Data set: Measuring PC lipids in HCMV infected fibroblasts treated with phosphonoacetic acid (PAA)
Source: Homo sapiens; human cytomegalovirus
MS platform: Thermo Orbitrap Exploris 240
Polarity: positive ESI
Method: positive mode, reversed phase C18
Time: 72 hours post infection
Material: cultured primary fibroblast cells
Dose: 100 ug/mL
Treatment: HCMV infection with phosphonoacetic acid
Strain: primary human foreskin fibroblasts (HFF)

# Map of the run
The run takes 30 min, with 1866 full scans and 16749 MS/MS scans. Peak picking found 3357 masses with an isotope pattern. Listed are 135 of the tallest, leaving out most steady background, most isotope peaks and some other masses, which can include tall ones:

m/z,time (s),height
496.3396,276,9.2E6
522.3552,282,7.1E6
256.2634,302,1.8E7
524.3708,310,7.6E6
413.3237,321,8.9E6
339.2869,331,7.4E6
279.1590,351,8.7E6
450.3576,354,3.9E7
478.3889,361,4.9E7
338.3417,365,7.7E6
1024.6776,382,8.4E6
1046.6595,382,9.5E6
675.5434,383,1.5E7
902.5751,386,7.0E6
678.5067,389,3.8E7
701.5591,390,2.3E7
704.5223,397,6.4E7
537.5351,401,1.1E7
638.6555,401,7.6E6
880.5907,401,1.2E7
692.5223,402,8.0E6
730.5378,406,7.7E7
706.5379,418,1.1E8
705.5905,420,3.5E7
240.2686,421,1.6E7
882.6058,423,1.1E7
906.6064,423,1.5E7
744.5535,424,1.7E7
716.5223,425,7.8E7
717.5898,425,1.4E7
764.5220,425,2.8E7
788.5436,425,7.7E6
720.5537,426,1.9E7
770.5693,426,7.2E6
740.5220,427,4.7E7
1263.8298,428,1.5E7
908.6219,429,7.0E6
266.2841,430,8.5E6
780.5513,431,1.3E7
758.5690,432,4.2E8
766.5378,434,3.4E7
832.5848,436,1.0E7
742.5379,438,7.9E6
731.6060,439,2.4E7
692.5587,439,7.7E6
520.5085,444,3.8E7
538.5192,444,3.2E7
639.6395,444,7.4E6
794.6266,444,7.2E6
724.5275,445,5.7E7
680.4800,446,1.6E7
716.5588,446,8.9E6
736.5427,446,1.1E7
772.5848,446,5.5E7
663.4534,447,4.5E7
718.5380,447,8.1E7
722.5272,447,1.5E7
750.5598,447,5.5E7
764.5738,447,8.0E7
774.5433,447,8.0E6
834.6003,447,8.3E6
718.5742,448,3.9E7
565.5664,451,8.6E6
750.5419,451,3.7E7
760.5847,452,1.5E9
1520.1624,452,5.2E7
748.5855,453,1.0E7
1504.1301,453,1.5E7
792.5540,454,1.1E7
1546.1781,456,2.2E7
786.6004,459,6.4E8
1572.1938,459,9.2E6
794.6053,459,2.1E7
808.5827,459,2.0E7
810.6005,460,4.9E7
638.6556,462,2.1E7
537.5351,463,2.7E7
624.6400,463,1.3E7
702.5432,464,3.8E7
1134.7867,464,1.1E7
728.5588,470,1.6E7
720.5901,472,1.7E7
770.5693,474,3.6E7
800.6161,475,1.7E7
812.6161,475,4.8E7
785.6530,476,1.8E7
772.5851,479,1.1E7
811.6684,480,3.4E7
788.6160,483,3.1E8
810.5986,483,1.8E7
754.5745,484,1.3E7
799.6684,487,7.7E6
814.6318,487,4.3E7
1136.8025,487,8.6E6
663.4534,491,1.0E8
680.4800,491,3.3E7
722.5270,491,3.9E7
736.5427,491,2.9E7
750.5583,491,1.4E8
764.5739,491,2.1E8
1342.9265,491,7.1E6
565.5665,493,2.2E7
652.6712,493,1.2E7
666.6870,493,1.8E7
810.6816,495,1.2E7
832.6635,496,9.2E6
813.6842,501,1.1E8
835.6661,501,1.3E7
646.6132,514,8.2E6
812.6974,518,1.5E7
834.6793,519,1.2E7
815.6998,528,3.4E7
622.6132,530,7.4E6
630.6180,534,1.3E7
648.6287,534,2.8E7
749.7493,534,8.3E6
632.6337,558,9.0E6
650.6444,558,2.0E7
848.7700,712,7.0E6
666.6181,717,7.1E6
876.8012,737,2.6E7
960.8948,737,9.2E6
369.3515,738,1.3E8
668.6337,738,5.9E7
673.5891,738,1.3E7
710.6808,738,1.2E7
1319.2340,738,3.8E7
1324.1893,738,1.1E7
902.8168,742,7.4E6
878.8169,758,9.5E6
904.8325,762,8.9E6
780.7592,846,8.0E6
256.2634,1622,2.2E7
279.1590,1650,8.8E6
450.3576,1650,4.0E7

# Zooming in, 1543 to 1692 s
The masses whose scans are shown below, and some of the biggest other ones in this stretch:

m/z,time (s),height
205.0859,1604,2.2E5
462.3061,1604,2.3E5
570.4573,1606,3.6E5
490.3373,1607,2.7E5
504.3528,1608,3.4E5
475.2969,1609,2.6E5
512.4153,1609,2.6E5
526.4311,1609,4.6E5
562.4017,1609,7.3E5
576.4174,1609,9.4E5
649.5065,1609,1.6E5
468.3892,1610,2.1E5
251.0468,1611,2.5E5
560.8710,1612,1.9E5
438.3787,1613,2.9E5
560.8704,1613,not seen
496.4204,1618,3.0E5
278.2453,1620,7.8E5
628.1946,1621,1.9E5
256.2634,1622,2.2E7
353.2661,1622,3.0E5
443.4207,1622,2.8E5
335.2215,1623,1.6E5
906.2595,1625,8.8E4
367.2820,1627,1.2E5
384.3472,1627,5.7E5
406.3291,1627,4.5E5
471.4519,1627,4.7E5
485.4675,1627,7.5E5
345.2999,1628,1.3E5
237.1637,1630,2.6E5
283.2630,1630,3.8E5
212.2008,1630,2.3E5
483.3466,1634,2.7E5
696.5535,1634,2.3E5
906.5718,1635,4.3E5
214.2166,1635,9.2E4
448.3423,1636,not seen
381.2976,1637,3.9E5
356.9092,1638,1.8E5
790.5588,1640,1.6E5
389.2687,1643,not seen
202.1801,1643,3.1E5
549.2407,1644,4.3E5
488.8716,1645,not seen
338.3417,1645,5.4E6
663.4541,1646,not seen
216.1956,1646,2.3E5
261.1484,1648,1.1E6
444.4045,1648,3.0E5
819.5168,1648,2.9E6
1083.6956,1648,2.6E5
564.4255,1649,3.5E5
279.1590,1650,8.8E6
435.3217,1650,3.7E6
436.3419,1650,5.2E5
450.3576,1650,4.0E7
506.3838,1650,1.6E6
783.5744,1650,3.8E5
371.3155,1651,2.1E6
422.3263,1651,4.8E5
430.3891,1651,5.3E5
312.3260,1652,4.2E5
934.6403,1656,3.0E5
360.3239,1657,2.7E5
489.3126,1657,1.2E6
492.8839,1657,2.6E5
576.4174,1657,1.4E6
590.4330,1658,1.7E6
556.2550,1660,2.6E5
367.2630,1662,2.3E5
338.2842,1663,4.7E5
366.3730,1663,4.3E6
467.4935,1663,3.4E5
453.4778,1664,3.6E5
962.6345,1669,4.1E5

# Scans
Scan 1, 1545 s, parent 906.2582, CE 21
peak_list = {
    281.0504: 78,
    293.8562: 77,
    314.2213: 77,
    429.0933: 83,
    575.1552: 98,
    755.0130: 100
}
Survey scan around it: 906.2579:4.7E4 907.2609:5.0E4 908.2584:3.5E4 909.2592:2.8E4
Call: Reads as siloxane background ion. This scan alone may not settle the call.

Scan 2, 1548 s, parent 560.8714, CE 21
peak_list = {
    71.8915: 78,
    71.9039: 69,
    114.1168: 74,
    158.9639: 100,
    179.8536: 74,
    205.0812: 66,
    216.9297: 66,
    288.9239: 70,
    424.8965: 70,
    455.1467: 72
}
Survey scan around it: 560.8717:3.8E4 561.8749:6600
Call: Reads as inorganic or metal-containing ion.

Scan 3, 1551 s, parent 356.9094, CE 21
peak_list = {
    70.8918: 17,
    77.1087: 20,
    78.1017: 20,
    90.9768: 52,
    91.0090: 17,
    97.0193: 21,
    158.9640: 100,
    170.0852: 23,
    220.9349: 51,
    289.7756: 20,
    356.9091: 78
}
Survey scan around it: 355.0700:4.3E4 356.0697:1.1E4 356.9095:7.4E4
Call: Reads as inorganic or metal-containing ion. This scan alone may not settle the call.

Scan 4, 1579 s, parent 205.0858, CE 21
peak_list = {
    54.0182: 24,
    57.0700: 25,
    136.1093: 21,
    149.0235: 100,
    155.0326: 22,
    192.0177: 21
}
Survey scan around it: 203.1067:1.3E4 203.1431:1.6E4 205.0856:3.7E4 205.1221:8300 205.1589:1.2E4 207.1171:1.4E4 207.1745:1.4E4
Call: Ion formula C12H13O3+; adduct and structure open.
Assigned peaks:
  149.0235 = C8H5O3+ loss of C4H8
  57.0700 = C4H9+

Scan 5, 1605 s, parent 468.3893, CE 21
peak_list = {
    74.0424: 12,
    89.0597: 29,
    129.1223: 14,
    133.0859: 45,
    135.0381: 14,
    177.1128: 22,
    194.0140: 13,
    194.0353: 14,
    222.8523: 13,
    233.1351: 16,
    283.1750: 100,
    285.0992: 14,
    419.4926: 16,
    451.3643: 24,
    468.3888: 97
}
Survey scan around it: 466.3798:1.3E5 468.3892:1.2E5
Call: C24H54NO7+; most likely C24H50O7 as [M+NH4]+. No structure assigned.
Possible structures for C24H50O7 [M+NH4]+ (probability):
  Hexaethylene glycol monododecyl ether, CCCCCCCCCCCCOCCOCCOCCOCCOCCOCCO (44%)
  CCCCCCCCCCC(C)OCCOCCOCCOCCOCCOCCO (in silico) (4%)
  CCCCCCCC(CCCC)OCCOCCOCCOCCOCCOCCO (3%)
  other (49%)
Assigned peaks:
  468.3888 = C24H54NO7+ (precursor)
  283.1750 = C12H27O7+

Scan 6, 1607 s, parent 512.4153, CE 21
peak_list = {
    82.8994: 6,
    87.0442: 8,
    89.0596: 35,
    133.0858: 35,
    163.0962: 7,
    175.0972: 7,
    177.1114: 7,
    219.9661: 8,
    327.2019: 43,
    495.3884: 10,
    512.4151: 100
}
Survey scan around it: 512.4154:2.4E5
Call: C26H58NO8+; most likely C26H54O8 as [M+NH4]+. No structure assigned.
Possible structures for C26H54O8 [M+NH4]+ (probability):
  Dodecylheptaglycol, CCCCCCCCCCCCOCCOCCOCCOCCOCCOCCOCCO (18%)
  CCCCCCCCCCC(C)OCCOCCOCCOCCOCCOCCOCCO (in silico) (7%)
  CCCCCCCC(CCCC)OCCOCCOCCOCCOCCOCCOCCO (6%)
  other (69%)
Assigned peaks:
  512.4151 = C26H58NO8+ (precursor)
  495.3884 = C26H55O8+ loss of NH3
  327.2019 = C14H31O8+
  177.1114 = C8H17O4+
  175.0972 = C8H15O4+
  163.0962 = C7H15O4+
  133.0858 = C6H13O3+
  89.0596 = C4H9O2+
  87.0442 = C4H7O2+

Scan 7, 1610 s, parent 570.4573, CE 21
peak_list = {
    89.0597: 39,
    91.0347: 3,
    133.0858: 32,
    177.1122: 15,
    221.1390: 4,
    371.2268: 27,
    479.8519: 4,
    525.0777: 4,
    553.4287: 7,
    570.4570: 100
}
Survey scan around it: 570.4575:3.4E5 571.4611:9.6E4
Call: C29H64NO9+; most likely C29H60O9 as [M+NH4]+. No structure assigned.
Possible structures for C29H60O9 [M+NH4]+ (probability):
  CCCCCCCCCCCC(C)OCCOCCOCCOCCOCCOCCOCCOCCO (26%)
  CCCCCCCCCCCCCOCCOCCOCCOCCOCCOCCOCCOCCO (14%)
  CCCCCCCCCCC(CC)OCCOCCOCCOCCOCCOCCOCCOCCO (in silico) (4%)
  CCCCCCC(CCCCCC)OCCOCCOCCOCCOCCOCCOCCOCCO (in silico) (3%)
  other (53%)
Assigned peaks:
  570.4570 = C29H64NO9+ (precursor)
  371.2268 = C16H35O9+
  221.1390 = C10H21O5+
  177.1122 = C8H17O4+
  133.0858 = C6H13O3+
  89.0597 = C4H9O2+

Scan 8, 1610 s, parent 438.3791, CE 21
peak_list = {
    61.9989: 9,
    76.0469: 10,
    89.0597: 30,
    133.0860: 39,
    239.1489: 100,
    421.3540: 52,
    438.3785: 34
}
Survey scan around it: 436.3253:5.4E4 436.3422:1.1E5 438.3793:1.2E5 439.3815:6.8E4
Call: Unassigned.

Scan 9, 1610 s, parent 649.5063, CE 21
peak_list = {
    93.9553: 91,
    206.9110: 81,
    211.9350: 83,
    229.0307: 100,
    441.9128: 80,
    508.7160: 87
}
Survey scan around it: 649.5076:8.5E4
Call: Reads as inorganic or metal-containing ion.

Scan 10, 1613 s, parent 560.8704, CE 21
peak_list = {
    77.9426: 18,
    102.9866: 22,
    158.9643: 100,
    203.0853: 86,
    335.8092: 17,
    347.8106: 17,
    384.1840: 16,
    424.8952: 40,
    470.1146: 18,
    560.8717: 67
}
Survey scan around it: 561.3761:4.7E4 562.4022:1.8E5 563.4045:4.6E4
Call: Reads as inorganic or metal-containing ion. This scan alone may not settle the call.

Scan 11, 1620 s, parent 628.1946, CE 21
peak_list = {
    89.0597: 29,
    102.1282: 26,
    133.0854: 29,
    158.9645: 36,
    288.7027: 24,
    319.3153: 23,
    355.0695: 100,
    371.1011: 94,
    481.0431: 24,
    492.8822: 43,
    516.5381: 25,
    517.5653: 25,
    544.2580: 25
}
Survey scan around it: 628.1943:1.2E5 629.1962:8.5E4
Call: Reads as siloxane background ion. This scan alone may not settle the call.

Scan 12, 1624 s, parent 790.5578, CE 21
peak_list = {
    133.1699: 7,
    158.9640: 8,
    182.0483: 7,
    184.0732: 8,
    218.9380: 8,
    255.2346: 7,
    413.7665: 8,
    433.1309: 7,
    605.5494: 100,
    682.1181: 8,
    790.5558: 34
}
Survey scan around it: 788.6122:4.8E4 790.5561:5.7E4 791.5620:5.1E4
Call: Fragments are those of a phosphatidylserine. Mass fits PS 36:1, C42H80NO10P, as [M+H]+.
Assigned peaks:
  790.5558 = C42H81NO10P+ (precursor)
  605.5494 = C39H73O4+

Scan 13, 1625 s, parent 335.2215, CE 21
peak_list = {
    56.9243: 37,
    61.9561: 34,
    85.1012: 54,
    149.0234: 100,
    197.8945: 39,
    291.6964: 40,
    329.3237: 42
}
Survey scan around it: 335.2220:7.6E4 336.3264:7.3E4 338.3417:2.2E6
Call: [M+H]+ of C20H30O4; a weak lead is Dihexyl phthalate, CCCCCCOC(=O)c1ccccc1C(=O)OCCCCCC or something close to it. Much of the strong signal is not assigned to this ion.

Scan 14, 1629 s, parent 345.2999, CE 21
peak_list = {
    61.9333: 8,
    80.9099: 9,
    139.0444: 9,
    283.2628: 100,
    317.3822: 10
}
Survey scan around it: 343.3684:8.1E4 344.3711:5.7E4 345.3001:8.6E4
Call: Ion formula C20H41O4+; adduct and structure open. Likely class: Fatty Acyls.
Possible structures for C20H40O4 [M+H]+ (probability):
  2-(2-hydroxyethoxy)ethyl hexadecanoate, CCCCCCCCCCCCCCCC(=O)OCCOCCO (26%)
  14-(1-hydroxyethoxy)-3,3,14-trimethylpentadecanoic acid, CC(O)OC(C)(C)CCCCCCCCCCC(C)(C)CC(=O)O (5%)
  other (69%)
Assigned peaks:
  283.2628 = C18H35O2+ loss of C2H6O2

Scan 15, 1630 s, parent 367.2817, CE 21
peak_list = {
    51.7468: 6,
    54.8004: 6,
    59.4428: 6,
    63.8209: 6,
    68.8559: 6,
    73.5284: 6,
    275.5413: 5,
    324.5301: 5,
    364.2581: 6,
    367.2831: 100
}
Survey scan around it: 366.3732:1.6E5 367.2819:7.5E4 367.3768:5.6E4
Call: Ion formula C20H40NaO4+; adduct and structure open. This ion alone may not settle the call.

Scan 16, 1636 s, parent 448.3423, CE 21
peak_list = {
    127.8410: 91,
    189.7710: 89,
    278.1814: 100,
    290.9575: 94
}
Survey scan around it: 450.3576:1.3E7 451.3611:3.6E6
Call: Tentative composition C27H46NO4+. Much of the strong signal is not assigned to this ion.

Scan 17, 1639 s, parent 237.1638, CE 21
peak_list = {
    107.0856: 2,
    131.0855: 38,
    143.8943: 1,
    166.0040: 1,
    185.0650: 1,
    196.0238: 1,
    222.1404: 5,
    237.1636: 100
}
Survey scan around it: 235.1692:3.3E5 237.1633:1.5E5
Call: Ion formula C18H21+; adduct and structure open.
Assigned peaks:
  237.1636 = C18H21+ (precursor)
  222.1404 = C17H18+•
  131.0855 = C10H11+
  107.0856 = C8H11+

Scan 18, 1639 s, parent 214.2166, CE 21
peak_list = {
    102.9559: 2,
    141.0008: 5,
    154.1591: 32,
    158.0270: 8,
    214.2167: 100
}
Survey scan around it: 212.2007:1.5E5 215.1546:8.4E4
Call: C13H28NO+; most likely C13H27NO as [M+H]+. No structure assigned.
Assigned peaks:
  214.2167 = C13H28NO+ (precursor)
  154.1591 = C10H20N+ loss of C3H8O

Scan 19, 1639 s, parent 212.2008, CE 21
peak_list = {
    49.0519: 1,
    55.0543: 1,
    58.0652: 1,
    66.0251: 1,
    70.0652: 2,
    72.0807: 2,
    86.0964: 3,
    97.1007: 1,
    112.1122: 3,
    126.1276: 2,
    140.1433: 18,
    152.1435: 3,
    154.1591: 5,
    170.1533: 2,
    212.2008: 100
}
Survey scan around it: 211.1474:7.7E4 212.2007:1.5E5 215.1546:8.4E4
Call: Ion formula C13H26NO+; adduct and structure open.
Assigned peaks:
  212.2008 = C13H26NO+ (precursor)
  170.1533 = C10H20NO+ loss of C3H6
  154.1591 = C10H20N+ loss of C3H6O
  152.1435 = C10H18N+ loss of C3H8O
  140.1433 = C9H18N+ loss of C4H8O
  126.1276 = C8H16N+ loss of C5H10O
  112.1122 = C7H14N+
  97.1007 = C7H13+
  86.0964 = C5H12N+
  72.0807 = C4H10N+
  70.0652 = C4H8N+
  58.0652 = C3H8N+
  55.0543 = C4H7+

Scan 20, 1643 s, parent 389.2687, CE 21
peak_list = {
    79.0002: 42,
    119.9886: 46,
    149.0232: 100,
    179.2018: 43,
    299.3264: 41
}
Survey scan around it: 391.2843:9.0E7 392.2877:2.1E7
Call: Tentative composition C24H37O4+.

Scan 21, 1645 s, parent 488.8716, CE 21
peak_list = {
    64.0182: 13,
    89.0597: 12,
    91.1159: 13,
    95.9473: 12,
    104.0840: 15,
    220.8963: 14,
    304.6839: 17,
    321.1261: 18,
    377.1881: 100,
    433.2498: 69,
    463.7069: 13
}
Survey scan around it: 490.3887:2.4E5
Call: Unassigned.

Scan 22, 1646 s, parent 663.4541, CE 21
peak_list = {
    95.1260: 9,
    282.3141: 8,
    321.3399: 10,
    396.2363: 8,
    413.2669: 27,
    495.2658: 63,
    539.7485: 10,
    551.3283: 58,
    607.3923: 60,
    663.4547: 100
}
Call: [M+H]+ of C42H63O4P: Tris(2,4-di-tert-butylphenyl)phosphate, CC(C)(C)c1ccc(OP(=O)(Oc2ccc(C(C)(C)C)cc2C(C)(C)C)Oc2ccc(C(C)(C)C)cc2C(C)(C)C)c(C(C)(C)C)c1, or an isomer much like it.
Possible structures for C42H63O4P [M+H]+ (probability):
  Tris(2,4-di-tert-butylphenyl)phosphate, CC(C)(C)c1ccc(OP(=O)(Oc2ccc(C(C)(C)C)cc2C(C)(C)C)Oc2ccc(C(C)(C)C)cc2C(C)(C)C)c(C(C)(C)C)c1 (45%)
  other (55%)
Assigned peaks:
  663.4547 = C42H64O4P+ (precursor)
  607.3923 = C38H56O4P+ loss of C4H8
  551.3283 = C34H48O4P+
  495.2658 = C30H40O4P+

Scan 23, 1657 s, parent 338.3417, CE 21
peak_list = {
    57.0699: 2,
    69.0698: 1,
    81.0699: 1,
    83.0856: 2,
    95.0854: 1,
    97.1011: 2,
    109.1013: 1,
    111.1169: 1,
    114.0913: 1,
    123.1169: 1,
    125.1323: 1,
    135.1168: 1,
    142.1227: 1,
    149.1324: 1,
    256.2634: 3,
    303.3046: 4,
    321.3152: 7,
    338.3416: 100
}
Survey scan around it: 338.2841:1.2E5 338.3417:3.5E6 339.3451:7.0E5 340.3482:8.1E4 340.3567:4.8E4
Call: C22H44NO+; most likely C22H43NO as [M+H]+. No structure assigned.
Assigned peaks:
  338.3416 = C22H44NO+ (precursor)
  321.3152 = C22H41O+ loss of NH3
  303.3046 = C22H39+ loss of H2O + NH3
  256.2634 = C16H34NO+ loss of C6H10
  149.1324 = C11H17+
  142.1227 = C8H16NO+
  135.1168 = C10H15+
  125.1323 = C9H17+
  123.1169 = C9H15+
  114.0913 = C6H12NO+
  111.1169 = C8H15+
  109.1013 = C8H13+
  97.1011 = C7H13+
  95.0854 = C7H11+
  83.0856 = C6H11+
  81.0699 = C6H9+
  69.0698 = C5H9+
  57.0699 = C4H9+

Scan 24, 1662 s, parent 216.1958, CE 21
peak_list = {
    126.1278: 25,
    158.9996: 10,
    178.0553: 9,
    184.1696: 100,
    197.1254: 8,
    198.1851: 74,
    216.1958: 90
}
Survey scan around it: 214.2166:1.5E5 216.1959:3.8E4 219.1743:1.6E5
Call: C12H26NO2+; most likely C12H25NO2 as [M+H]+. No structure assigned.
Assigned peaks:
  216.1958 = C12H26NO2+ (precursor)
  198.1851 = C12H24NO+ loss of H2O
  184.1696 = C11H22NO+ loss of CH4O
  126.1278 = C8H16N+ loss of C4H10O2

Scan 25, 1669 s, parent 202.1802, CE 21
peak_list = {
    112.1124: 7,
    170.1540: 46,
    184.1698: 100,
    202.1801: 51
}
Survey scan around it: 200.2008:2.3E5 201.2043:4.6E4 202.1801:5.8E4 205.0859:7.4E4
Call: C11H24NO2+; most likely C11H23NO2 as [M+H]+. No structure assigned.
Possible structures for C11H23NO2 [M+H]+ (probability):
  11-aminoundecanoicacid, NCCCCCCCCCCC(=O)O (11%)
  other (89%)
Assigned peaks:
  202.1801 = C11H24NO2+ (precursor)
  184.1698 = C11H22NO+ loss of H2O
  170.1540 = C10H20NO+ loss of CH4O
  112.1124 = C7H14N+ loss of C4H10O2

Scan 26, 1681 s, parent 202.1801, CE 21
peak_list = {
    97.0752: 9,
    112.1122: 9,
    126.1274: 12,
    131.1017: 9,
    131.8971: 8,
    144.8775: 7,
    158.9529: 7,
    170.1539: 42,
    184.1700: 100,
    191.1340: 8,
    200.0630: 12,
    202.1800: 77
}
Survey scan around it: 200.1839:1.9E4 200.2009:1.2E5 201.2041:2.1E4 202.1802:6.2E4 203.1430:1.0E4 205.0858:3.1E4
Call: C11H24NO2+; most likely C11H23NO2 as [M+H]+. No structure assigned.
Possible structures for C11H23NO2 [M+H]+ (probability):
  11-aminoundecanoicacid, NCCCCCCCCCCC(=O)O (11%)
  other (89%)
Assigned peaks:
  202.1800 = C11H24NO2+ (precursor)
  184.1700 = C11H22NO+ loss of H2O
  170.1539 = C10H20NO+ loss of CH4O
  126.1274 = C8H16N+ loss of C3H8O2
  112.1122 = C7H14N+ loss of C4H10O2

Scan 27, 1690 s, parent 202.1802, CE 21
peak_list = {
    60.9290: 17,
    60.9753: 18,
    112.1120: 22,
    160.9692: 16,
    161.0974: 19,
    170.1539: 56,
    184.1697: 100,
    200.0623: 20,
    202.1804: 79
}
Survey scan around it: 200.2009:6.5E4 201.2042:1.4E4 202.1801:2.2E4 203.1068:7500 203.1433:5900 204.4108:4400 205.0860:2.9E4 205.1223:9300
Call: C11H24NO2+; most likely C11H23NO2 as [M+H]+. No structure assigned.
Possible structures for C11H23NO2 [M+H]+ (probability):
  11-aminoundecanoicacid, NCCCCCCCCCCC(=O)O (11%)
  other (89%)
Assigned peaks:
  202.1804 = C11H24NO2+ (precursor)
  184.1697 = C11H22NO+ loss of H2O
  170.1539 = C10H20NO+ loss of CH4O
  112.1120 = C7H14N+ loss of C4H10O2

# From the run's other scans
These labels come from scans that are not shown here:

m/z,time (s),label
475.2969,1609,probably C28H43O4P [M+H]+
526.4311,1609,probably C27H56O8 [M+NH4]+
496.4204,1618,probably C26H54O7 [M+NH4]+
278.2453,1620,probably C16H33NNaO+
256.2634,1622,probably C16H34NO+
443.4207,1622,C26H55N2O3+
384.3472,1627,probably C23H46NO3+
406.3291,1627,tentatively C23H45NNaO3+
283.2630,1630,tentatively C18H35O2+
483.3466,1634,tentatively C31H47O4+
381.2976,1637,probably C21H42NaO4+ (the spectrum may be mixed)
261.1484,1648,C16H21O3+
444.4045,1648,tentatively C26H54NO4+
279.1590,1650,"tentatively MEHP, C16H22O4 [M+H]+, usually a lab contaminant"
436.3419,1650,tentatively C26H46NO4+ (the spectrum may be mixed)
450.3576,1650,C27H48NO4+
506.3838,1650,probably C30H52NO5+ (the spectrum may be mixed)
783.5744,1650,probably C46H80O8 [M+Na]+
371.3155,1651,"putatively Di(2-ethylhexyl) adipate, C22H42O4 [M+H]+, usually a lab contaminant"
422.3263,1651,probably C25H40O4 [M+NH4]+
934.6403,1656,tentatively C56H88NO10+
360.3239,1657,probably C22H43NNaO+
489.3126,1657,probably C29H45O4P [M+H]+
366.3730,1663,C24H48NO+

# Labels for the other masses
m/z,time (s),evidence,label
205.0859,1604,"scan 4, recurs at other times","C12H13O3+ (perhaps background, or a peak's tail)"
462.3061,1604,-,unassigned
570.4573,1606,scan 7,probably C29H60O9 [M+NH4]+
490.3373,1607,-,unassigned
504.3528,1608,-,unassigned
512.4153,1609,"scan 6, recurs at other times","probably C26H54O8 [M+NH4]+ (perhaps background, or a peak's tail)"
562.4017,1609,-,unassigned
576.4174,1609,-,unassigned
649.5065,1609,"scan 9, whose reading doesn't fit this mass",unassigned
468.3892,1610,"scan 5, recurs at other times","probably C24H50O7 [M+NH4]+ (perhaps background, or a peak's tail)"
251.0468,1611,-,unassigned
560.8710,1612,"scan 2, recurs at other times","probably an inorganic or metal-containing ion (perhaps background, or a peak's tail)"
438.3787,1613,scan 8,unassigned
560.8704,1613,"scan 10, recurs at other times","probably an inorganic or metal-containing ion (not in the survey scan, so doubtful) (perhaps background, or a peak's tail)"
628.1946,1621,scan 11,probably a siloxane background ion
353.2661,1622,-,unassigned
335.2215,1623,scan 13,"tentatively Dihexyl phthalate or an isomer, C20H30O4 [M+H]+ (the spectrum may be mixed), usually a lab contaminant"
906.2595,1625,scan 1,probably a siloxane background ion
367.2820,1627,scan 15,probably C20H40NaO4+
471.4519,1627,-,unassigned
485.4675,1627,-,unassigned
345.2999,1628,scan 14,C20H41O4+
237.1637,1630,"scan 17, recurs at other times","C18H21+ (perhaps background, or a peak's tail)"
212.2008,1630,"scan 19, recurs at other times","C13H26NO+ (perhaps background, or a peak's tail)"
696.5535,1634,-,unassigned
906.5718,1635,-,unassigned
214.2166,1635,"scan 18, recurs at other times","probably C13H27NO [M+H]+ (perhaps background, or a peak's tail)"
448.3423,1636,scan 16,"tentatively C27H46NO4+ (the spectrum may be mixed) (not in the survey scan, so doubtful)"
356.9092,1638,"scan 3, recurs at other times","probably an inorganic or metal-containing ion (perhaps background, or a peak's tail)"
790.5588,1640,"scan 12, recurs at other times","PS 36:1, C42H80NO10P [M+H]+ (perhaps background, or a peak's tail)"
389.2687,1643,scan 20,"tentatively C24H37O4+ (not in the survey scan, so doubtful)"
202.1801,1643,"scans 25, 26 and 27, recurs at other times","probably C11H23NO2 [M+H]+ (perhaps background, or a peak's tail)"
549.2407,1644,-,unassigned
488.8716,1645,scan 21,unassigned
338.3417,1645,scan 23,probably C22H43NO [M+H]+
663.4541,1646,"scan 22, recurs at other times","Tris(2,4-di-tert-butylphenyl)phosphate or an isomer, C42H63O4P [M+H]+, usually a lab contaminant (not in the survey scan, so doubtful) (perhaps background, or a peak's tail)"
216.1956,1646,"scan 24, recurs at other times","probably C12H25NO2 [M+H]+ (perhaps background, or a peak's tail)"
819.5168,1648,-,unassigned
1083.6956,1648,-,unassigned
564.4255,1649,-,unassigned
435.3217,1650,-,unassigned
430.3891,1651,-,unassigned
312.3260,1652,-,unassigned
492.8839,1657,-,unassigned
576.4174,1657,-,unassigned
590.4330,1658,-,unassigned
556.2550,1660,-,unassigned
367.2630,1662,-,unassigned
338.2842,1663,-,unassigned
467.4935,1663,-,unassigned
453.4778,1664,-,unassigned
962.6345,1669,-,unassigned